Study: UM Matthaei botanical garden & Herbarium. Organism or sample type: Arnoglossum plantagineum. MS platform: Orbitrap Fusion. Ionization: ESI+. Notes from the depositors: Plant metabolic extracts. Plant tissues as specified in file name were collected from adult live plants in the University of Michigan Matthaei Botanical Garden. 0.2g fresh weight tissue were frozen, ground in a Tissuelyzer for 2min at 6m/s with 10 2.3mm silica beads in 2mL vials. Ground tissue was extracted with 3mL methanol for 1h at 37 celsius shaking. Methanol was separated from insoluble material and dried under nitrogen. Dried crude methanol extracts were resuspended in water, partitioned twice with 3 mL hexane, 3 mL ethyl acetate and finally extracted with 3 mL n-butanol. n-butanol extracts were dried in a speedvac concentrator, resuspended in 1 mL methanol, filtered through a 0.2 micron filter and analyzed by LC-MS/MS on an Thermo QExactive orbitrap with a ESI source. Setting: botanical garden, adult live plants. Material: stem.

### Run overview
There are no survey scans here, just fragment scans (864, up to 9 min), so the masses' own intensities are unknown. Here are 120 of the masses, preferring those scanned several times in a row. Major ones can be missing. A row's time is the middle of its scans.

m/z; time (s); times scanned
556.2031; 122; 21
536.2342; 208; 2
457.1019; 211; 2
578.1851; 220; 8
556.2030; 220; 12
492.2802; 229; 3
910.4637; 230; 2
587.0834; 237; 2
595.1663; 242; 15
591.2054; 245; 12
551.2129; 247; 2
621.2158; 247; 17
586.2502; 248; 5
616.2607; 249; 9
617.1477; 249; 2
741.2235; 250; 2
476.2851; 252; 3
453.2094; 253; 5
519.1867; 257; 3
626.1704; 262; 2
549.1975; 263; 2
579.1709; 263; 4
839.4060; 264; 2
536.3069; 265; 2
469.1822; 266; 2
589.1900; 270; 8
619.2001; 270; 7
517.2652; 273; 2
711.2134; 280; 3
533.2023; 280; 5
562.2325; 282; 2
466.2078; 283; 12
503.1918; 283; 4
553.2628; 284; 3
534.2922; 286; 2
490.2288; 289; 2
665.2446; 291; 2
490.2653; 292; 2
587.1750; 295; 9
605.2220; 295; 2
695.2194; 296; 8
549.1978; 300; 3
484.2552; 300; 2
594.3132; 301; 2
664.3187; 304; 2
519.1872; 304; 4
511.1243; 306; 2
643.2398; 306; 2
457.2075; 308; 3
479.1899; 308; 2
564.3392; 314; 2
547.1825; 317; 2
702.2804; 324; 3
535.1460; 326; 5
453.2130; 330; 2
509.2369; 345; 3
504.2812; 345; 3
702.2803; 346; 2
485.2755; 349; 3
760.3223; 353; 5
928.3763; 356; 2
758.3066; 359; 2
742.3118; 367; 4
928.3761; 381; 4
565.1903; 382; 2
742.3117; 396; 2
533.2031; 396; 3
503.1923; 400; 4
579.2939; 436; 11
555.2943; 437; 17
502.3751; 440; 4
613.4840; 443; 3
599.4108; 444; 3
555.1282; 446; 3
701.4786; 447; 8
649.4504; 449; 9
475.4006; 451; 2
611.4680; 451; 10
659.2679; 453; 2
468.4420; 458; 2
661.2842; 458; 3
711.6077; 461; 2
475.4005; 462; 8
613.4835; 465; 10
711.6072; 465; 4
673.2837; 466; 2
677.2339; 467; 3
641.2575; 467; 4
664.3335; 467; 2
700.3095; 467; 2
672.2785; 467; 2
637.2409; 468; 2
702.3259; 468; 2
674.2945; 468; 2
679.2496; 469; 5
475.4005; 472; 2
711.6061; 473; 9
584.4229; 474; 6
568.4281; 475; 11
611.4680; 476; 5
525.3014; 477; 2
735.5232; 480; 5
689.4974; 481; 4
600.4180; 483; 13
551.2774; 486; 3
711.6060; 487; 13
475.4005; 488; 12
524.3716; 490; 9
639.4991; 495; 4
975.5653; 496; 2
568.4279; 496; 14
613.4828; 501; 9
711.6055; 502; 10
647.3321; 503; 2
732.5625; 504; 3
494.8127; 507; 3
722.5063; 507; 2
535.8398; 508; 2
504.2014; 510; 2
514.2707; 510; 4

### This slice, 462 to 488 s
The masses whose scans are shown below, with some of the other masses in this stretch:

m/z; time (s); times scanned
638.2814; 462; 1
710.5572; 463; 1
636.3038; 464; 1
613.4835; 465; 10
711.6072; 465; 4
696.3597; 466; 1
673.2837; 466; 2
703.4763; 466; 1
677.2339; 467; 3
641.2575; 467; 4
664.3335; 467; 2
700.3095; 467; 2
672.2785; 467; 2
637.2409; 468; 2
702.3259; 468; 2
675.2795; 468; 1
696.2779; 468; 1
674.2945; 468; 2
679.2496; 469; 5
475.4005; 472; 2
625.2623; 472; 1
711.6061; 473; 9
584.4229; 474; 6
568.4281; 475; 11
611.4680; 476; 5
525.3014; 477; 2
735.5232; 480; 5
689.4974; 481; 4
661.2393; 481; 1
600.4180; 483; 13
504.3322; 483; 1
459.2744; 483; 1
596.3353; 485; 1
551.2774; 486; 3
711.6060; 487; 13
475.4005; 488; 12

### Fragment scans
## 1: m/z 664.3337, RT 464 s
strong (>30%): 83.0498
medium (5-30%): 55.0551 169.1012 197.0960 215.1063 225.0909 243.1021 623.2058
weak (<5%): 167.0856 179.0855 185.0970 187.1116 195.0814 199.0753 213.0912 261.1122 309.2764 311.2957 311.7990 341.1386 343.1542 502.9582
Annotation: Likely formula C34H46O12 ([M+NH4]+, ion C34H50NO12+). (p = 0.96).
Annotated peaks:
55.0551 C4H7+
83.0498 C5H7O+
169.1012 C13H13+
185.0970 C13H13O+
197.0960 C14H13O+
215.1063 C14H15O2+
225.0909 C15H13O2+
243.1021 C15H15O3+
343.1542 C20H23O5+

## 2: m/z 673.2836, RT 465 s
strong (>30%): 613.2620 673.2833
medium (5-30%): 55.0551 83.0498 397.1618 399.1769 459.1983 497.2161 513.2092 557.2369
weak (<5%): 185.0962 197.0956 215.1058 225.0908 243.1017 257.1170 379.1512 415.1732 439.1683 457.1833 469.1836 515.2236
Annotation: Likely formula C33H46O13 ([M+Na]+, ion C33H46NaO13+). (p = 0.99). Class: Prenol lipids.
Annotated peaks:
55.0551 C4H7+
83.0498 C5H7O+
197.0956 C14H13O+
225.0908 C15H13O2+
243.1017 C15H15O3+
379.1512 C21H24NaO5+
397.1618 C21H26NaO6+
399.1769 C21H28NaO6+
457.1833 C23H30NaO8+
459.1983 C23H32NaO8+
469.1836 C24H30NaO8+
513.2092 C26H34NaO9+
613.2620 C31H42NaO11+ (C2H4O2 lost)
673.2833 C33H46NaO13+ (precursor)

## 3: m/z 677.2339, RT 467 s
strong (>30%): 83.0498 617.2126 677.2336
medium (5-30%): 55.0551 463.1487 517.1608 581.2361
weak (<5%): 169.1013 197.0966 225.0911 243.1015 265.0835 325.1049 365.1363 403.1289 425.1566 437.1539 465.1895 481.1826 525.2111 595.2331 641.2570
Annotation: Likely formula C32H43ClO12 ([M+Na]+, ion C32H43ClNaO12+). (p = 0.77).
Annotated peaks:
55.0551 C4H7+
83.0498 C5H7O+
225.0911 C15H13O2+
243.1015 C15H15O3+
403.1289 C20H25ClNaO5+
463.1487 C22H29ClNaO7+
617.2126 C30H39ClNaO10+ (C2H4O2 lost)
641.2570 C32H42NaO12+ (HCl lost)
677.2336 C32H43ClNaO12+ (precursor)

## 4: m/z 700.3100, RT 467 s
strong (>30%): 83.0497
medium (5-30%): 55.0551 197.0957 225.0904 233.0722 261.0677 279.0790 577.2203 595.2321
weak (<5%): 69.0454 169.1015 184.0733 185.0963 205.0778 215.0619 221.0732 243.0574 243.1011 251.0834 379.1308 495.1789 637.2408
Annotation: Small ions: 83.0497 C5H7O+, 55.0551 C4H7+.

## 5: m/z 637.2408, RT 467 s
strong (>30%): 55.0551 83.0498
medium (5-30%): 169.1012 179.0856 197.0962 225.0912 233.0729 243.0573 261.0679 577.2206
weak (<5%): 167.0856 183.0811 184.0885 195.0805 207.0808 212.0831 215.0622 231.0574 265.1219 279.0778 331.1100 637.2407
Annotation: Precursor loses C2H4O2 to 577.2206. Small ions: 169.1012 C13H13+, 83.0498 C5H7O+, 55.0551 C4H7+. Formula candidates: C31H42O12P+, score 0.18.

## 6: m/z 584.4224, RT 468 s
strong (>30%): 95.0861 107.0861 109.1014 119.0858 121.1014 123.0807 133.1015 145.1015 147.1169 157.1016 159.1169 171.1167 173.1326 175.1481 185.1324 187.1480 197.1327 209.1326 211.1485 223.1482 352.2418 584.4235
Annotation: Small ions: 173.1326 C13H17+, 171.1167 C13H15+, 159.1169 C12H15+, 157.1016 C12H13+, 147.1169 C11H15+, 145.1015 C11H13+, 133.1015 C10H13+, 123.0807 C8H11O+, 121.1014 C9H13+, 119.0858 C9H11+, 109.1014 C8H13+, 107.0861 C8H11+, 95.0861 C7H11+. Formula candidates: C36H59NO3P+, score 0.10.

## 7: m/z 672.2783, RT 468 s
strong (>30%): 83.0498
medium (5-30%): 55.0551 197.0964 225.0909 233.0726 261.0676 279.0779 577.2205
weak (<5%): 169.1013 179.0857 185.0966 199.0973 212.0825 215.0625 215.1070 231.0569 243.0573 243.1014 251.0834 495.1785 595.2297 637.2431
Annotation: Elutes with scan 3, and together they fit one molecule, C32H43ClO12, as [M+Na]+ there and [M+NH4]+ here. The ion is then C32H47ClNO12+.
Annotated peaks:
55.0551 C4H7+
83.0498 C5H7O+
197.0964 C14H13O+
225.0909 C15H13O2+
233.0726 C14H14ClO+
243.0573 C15H12ClO+
261.0676 C15H14ClO2+
279.0779 C15H16ClO3+
577.2205 C30H38ClO9+
595.2297 C30H40ClO10+ (C2H7NO2 lost)
637.2431 C32H42ClO11+ (H2O + NH3 lost)

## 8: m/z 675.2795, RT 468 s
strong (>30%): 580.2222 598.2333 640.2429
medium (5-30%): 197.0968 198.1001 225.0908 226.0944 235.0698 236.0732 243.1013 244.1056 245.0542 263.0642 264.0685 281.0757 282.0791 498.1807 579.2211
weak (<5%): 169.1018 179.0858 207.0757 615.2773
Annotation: Best ion formula, uncertain: C33H46NaO13+. The selected precursor is its M+2 isotope peak.

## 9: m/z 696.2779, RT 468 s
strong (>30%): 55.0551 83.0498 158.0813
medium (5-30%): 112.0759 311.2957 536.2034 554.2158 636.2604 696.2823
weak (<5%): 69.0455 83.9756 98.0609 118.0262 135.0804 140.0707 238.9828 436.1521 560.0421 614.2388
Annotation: Small ions: 112.0759 C6H10NO+, 83.0498 C5H7O+, 55.0551 C4H7+. Formula candidates: C33H47NO13P+, score 0.13.

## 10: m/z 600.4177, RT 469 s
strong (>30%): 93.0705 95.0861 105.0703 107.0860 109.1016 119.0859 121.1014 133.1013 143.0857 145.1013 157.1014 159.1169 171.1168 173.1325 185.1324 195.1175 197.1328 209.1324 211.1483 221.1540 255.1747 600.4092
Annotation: Small ions: 173.1325 C13H17+, 171.1168 C13H15+, 159.1169 C12H15+, 157.1014 C12H13+, 145.1013 C11H13+, 143.0857 C11H11+, 133.1013 C10H13+, 121.1014 C9H13+, 119.0859 C9H11+, 109.1016 C8H13+, 107.0860 C8H11+, 105.0703 C8H9+, 95.0861 C7H11+, 93.0705 C7H9+. Formula candidates: C36H59NO4P+, score 0.23.

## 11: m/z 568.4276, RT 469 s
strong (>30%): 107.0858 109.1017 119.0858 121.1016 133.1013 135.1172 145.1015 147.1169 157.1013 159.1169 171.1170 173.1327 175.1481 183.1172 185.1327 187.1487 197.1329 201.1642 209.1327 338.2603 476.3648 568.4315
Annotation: Small ions: 173.1327 C13H17+, 171.1170 C13H15+, 159.1169 C12H15+, 157.1013 C12H13+, 147.1169 C11H15+, 145.1015 C11H13+, 135.1172 C10H15+, 133.1013 C10H13+, 121.1016 C9H13+, 119.0858 C9H11+, 109.1017 C8H13+, 107.0858 C8H11+. Formula candidates: C36H59NO2P+, score 0.14.

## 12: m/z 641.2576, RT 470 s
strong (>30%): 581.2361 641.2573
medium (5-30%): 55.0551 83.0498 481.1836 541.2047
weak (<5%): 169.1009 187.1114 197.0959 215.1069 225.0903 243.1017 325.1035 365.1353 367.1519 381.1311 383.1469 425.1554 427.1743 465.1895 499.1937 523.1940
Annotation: Likely formula C32H42O12 ([M+Na]+, ion C32H42NaO12+). (p = 0.99).
Possible structures for C32H42O12 [M+Na]+ (probability):
CC=C(C)C(=O)OC1C(C)=C2C(C1OC(=O)C=C(C)C)C(C)(OC(C)=O)CC(OC(=O)C(C)=CC)C1(O)C2OC(=O)C1(C)O (13%)
CC=C(C)C(=O)OC1C(C)=C2C(C1OC(=O)C(C)=CC)C(C)(OC(C)=O)CC(OC(=O)C=C(C)C)C1(O)C2OC(=O)C1(C)O (5%)
something else (82%)
Annotated peaks:
55.0551 C4H7+
83.0498 C5H7O+
197.0959 C14H13O+
243.1017 C15H15O3+
365.1353 C20H22NaO5+
367.1519 C20H24NaO5+
381.1311 C20H22NaO6+
425.1554 C22H26NaO7+
581.2361 C30H38NaO10+ (C2H4O2 lost)
641.2573 C32H42NaO12+ (precursor)

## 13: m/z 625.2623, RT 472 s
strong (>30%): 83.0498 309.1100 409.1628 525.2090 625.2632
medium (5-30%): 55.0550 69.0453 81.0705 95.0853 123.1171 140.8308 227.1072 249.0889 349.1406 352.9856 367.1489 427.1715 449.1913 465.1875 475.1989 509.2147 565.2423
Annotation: Likely formula C32H42O11 ([M+Na]+, ion C32H42NaO11+). (p = 0.98). Class: Prenol lipids.
Annotated peaks:
55.0550 C4H7+
81.0705 C6H9+
83.0498 C5H7O+
95.0853 C7H11+
123.1171 C9H15+
227.1072 C15H15O2+
249.0889 C15H14NaO2+
309.1100 C17H18NaO4+
349.1406 C20H22NaO4+
427.1715 C22H28NaO7+
465.1875 C25H30NaO7+
475.1989 C25H31O9+
509.2147 C27H34NaO8+
525.2090 C27H34NaO9+
565.2423 C30H38NaO9+ (C2H4O2 lost)
625.2632 C32H42NaO11+ (precursor)

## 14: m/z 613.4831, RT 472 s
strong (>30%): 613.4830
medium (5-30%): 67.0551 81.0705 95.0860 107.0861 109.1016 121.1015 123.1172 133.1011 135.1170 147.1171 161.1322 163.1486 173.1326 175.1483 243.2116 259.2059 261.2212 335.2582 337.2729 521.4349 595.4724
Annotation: Likely formula C39H64O5 ([M+H]+, ion C39H65O5+). (p = 0.98). Class: Glycerolipids.
Annotated peaks:
67.0551 C5H7+
81.0705 C6H9+
95.0860 C7H11+
107.0861 C8H11+
109.1016 C8H13+
121.1015 C9H13+
123.1172 C9H15+
133.1011 C10H13+
135.1170 C10H15+
147.1171 C11H15+
161.1322 C12H17+
163.1486 C12H19+
173.1326 C13H17+
175.1483 C13H19+
243.2116 C18H27+
259.2059 C18H27O+
261.2212 C18H29O+
335.2582 C21H35O3+
337.2729 C21H37O3+
521.4349 C36H57O2+ (C3H8O3 lost)
595.4724 C39H63O4+ (H2O lost)
613.4830 C39H65O5+ (precursor)

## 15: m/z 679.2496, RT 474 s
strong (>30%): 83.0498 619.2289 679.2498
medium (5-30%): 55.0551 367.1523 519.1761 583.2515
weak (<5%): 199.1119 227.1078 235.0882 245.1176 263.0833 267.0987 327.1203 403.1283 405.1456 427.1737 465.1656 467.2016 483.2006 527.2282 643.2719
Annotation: Likely formula C32H45ClO12 ([M+Na]+, ion C32H45ClNaO12+). (p = 0.87).
Annotated peaks:
55.0551 C4H7+
83.0498 C5H7O+
227.1078 C15H15O2+
467.2016 C19H37ClNaO9+
619.2289 C30H41ClNaO10+ (C2H4O2 lost)
679.2498 C32H45ClNaO12+ (precursor)

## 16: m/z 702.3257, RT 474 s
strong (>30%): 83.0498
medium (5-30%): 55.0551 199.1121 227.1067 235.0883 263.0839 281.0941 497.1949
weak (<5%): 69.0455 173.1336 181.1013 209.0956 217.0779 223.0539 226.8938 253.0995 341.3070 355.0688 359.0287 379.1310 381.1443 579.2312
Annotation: Small ions: 83.0498 C5H7O+, 55.0551 C4H7+.

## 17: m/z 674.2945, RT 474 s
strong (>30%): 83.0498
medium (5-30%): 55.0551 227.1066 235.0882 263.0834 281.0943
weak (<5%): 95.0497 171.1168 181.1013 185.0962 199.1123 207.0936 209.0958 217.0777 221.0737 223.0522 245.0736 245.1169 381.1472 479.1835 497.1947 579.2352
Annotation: Comes out with scan 15, and the two masses fit one molecule, C32H45ClO12, as [M+Na]+ there and [M+NH4]+ here. So this ion is probably C32H49ClNO12+.
Annotated peaks:
55.0551 C4H7+
83.0498 C5H7O+
199.1123 C14H15O+
227.1066 C15H15O2+
235.0882 C14H16ClO+
263.0834 C15H16ClO2+
281.0943 C15H18ClO3+

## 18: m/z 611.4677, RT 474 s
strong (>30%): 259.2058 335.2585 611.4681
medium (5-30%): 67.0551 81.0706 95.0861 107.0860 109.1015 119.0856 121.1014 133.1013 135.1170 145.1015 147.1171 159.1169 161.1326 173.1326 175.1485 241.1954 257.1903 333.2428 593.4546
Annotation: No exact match. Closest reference: DG 36:6 ([M+H]+ 613.4827), shifted by -2.0157 (-H2). That gives C39H62O5 ([M+H]+). The link is tentative.
Annotated peaks:
67.0551 C5H7+
81.0706 C6H9+
95.0861 C7H11+
107.0860 C8H11+
109.1015 C8H13+
119.0856 C9H11+
121.1014 C9H13+
133.1013 C10H13+
135.1170 C10H15+
145.1015 C11H13+
147.1171 C11H15+
159.1169 C12H15+
161.1326 C12H17+
173.1326 C13H17+
175.1485 C13H19+
257.1903 C18H25O+
259.2058 C18H27O+
333.2428 C21H33O3+
335.2585 C21H35O3+
611.4681 C39H63O5+ (precursor)

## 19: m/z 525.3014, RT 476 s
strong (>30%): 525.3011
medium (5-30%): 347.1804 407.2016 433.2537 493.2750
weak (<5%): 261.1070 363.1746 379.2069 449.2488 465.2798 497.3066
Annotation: Precursor loses CH4O to 493.2750, C2H4O2 to 465.2798. Formula candidates: C23H45N2O11+, score 0.34; C35H41O4+, score 0.14.

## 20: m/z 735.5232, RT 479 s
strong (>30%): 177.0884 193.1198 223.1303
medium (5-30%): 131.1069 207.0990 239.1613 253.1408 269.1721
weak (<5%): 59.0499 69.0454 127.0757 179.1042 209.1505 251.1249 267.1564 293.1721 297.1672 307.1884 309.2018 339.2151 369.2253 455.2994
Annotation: Small ions: 131.1069 C7H15O2+. Formula candidates: C37H76NaO12+, score 0.16.

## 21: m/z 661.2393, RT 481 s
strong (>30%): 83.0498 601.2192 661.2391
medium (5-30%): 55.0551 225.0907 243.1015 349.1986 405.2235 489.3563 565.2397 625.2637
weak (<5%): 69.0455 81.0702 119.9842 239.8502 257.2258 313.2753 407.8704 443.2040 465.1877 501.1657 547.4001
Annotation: Precursor loses C2H4O2 to 601.2192. Small ions: 83.0498 C5H7O+, 55.0551 C4H7+. Formula candidates: C35H37N2O11+, score 0.11.

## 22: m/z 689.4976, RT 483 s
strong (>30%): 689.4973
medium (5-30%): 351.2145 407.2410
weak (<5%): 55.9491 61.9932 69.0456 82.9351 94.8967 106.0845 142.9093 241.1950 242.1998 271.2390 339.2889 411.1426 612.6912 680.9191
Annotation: Best ion formula, uncertain: C39H70NaO8+. A better scan would help confirm this. (p = 0.70).
Annotated peaks:
241.1950 C18H25+
351.2145 C18H32NaO5+
407.2410 C21H36NaO6+
689.4973 C39H70NaO8+ (precursor)

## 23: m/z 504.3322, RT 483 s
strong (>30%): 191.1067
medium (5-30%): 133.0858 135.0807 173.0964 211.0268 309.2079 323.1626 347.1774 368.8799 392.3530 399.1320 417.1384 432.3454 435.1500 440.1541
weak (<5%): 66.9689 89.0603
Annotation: Best ion formula, uncertain: C29H46NO6+. (p = 0.61).
Possible structures for C29H42O6 [M+NH4]+ (probability):
Camphoratin C, C=C(CCC(C)C1CCC2C3=C(C(=O)CC21C)C1(C)CCC(O)C(C)(O)C1CC3=O)C(C)C(=O)O (13%)
C=C(CCC(C)C1CCC2C3=C(C(=O)CC21C)C1(C)CCC(=O)C(C)(O)C1CC3O)C(C)C(=O)O (5%)
something else (82%)
Annotated peaks:
135.0807 C9H11O+
173.0964 C12H13O+
191.1067 C12H15O2+
309.2079 C18H29O4+
432.3454 C27H46NO3+ (C2O3 lost)

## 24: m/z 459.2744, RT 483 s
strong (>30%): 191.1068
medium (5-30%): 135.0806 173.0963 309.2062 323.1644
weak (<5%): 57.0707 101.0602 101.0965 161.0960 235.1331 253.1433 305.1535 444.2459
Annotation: Likely CCCCOCCOCC(O)COc1ccc(C(C)(C)c2ccc(OCC3CO3)cc2)cc1 (C27H38O6, [M+H]+). (p = 0.70). Class: Benzene and substituted derivatives.
Possible structures for C27H38O6 [M+H]+ (probability):
CCCCOCCOCC(O)COc1ccc(C(C)(C)c2ccc(OCC3CO3)cc2)cc1 (70%)
something else (30%)
Annotated peaks:
135.0806 C9H11O+
173.0963 C12H13O+
191.1068 C12H15O2+ from *C(C)(C)c1ccc(OCC2CO2)cc1
309.2062 C18H29O4+ from *C(C)(C)c1ccc(OCC(O)COCCOCCCC)cc1

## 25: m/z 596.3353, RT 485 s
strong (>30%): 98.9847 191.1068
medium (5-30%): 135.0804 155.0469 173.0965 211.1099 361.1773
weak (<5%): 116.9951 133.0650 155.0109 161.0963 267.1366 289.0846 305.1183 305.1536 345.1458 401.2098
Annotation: Likely formula C31H47O8P ([M+NH4]+, ion C31H51NO8P+). (p = 0.75).
Annotated peaks:
98.9847 H4O4P+
135.0804 C9H11O+
155.0469 C4H12O4P+
173.0965 C12H13O+
191.1068 C12H15O2+
211.1099 C8H20O4P+
361.1773 C17H30O6P+

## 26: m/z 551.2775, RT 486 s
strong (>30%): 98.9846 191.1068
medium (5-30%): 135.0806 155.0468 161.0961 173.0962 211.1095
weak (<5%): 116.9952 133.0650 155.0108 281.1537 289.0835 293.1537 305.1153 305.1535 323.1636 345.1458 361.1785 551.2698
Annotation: Ion formula C29H44O8P+; adduct and structure open. (p = 0.91).
Annotated peaks:
98.9846 H4O4P+
135.0806 C9H11O+
155.0468 C4H12O4P+
161.0961 C11H13O+
173.0962 C12H13O+
191.1068 C12H15O2+
211.1095 C8H20O4P+

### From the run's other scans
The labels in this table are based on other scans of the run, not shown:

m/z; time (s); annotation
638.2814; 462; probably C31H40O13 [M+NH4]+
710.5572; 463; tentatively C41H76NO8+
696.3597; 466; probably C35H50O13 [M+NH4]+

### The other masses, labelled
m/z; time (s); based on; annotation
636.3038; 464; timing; probably [M+NH4]+ of the molecule that gives 641.2575 (C32H42O12)
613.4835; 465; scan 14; probably C39H64O5 [M+H]+
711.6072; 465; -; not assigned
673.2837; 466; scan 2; probably C33H46O13 [M+Na]+
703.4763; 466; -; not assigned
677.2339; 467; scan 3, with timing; probably [M+Na]+ of the molecule that gives 672.2785 (C32H43ClO12)
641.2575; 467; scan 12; probably C32H42O12 [M+Na]+
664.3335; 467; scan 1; probably C34H46O12 [M+NH4]+
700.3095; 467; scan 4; not assigned
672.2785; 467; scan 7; probably C32H43ClO12 [M+NH4]+
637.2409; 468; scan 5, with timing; probably [M+H-H2O]+ of the molecule that gives 672.2785 (C32H43ClO12)
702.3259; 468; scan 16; not assigned
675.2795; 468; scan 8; perhaps an isotope peak of C33H46NaO13+
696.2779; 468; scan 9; not assigned
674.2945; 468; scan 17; probably C32H45ClO12 [M+NH4]+
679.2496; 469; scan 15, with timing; probably [M+Na]+ of the molecule that gives 674.2945 (C32H45ClO12)
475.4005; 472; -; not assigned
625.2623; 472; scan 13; probably C32H42O11 [M+Na]+
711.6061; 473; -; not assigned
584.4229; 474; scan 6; not assigned
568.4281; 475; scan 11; not assigned
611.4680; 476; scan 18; probably C39H62O5 [M+H]+
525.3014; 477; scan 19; not assigned
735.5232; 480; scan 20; not assigned
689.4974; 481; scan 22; tentatively C39H70NaO8+
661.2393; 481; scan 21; not assigned
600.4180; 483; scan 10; not assigned
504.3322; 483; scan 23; tentatively C29H46NO6+
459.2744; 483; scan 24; likely CCCCOCCOCC(O)COc1ccc(C(C)(C)c2ccc(OCC3CO3)cc2)cc1, C27H38O6 [M+H]+, usually a lab contaminant
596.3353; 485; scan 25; probably C31H47O8P [M+NH4]+
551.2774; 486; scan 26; C29H44O8P+
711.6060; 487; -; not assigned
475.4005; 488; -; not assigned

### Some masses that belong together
- At 467 s, 2 masses probably come from one molecule, C32H42O12: 641.2575 [M+Na]+ and 636.3038 [M+NH4]+.
- At 467 s, 3 masses probably come from one molecule, C32H43ClO12: 672.2785 [M+NH4]+, 677.2339 [M+Na]+ and 637.2409 [M+H-H2O]+.
- At 468 s, 2 masses probably come from one molecule, C32H45ClO12: 674.2945 [M+NH4]+ and 679.2496 [M+Na]+.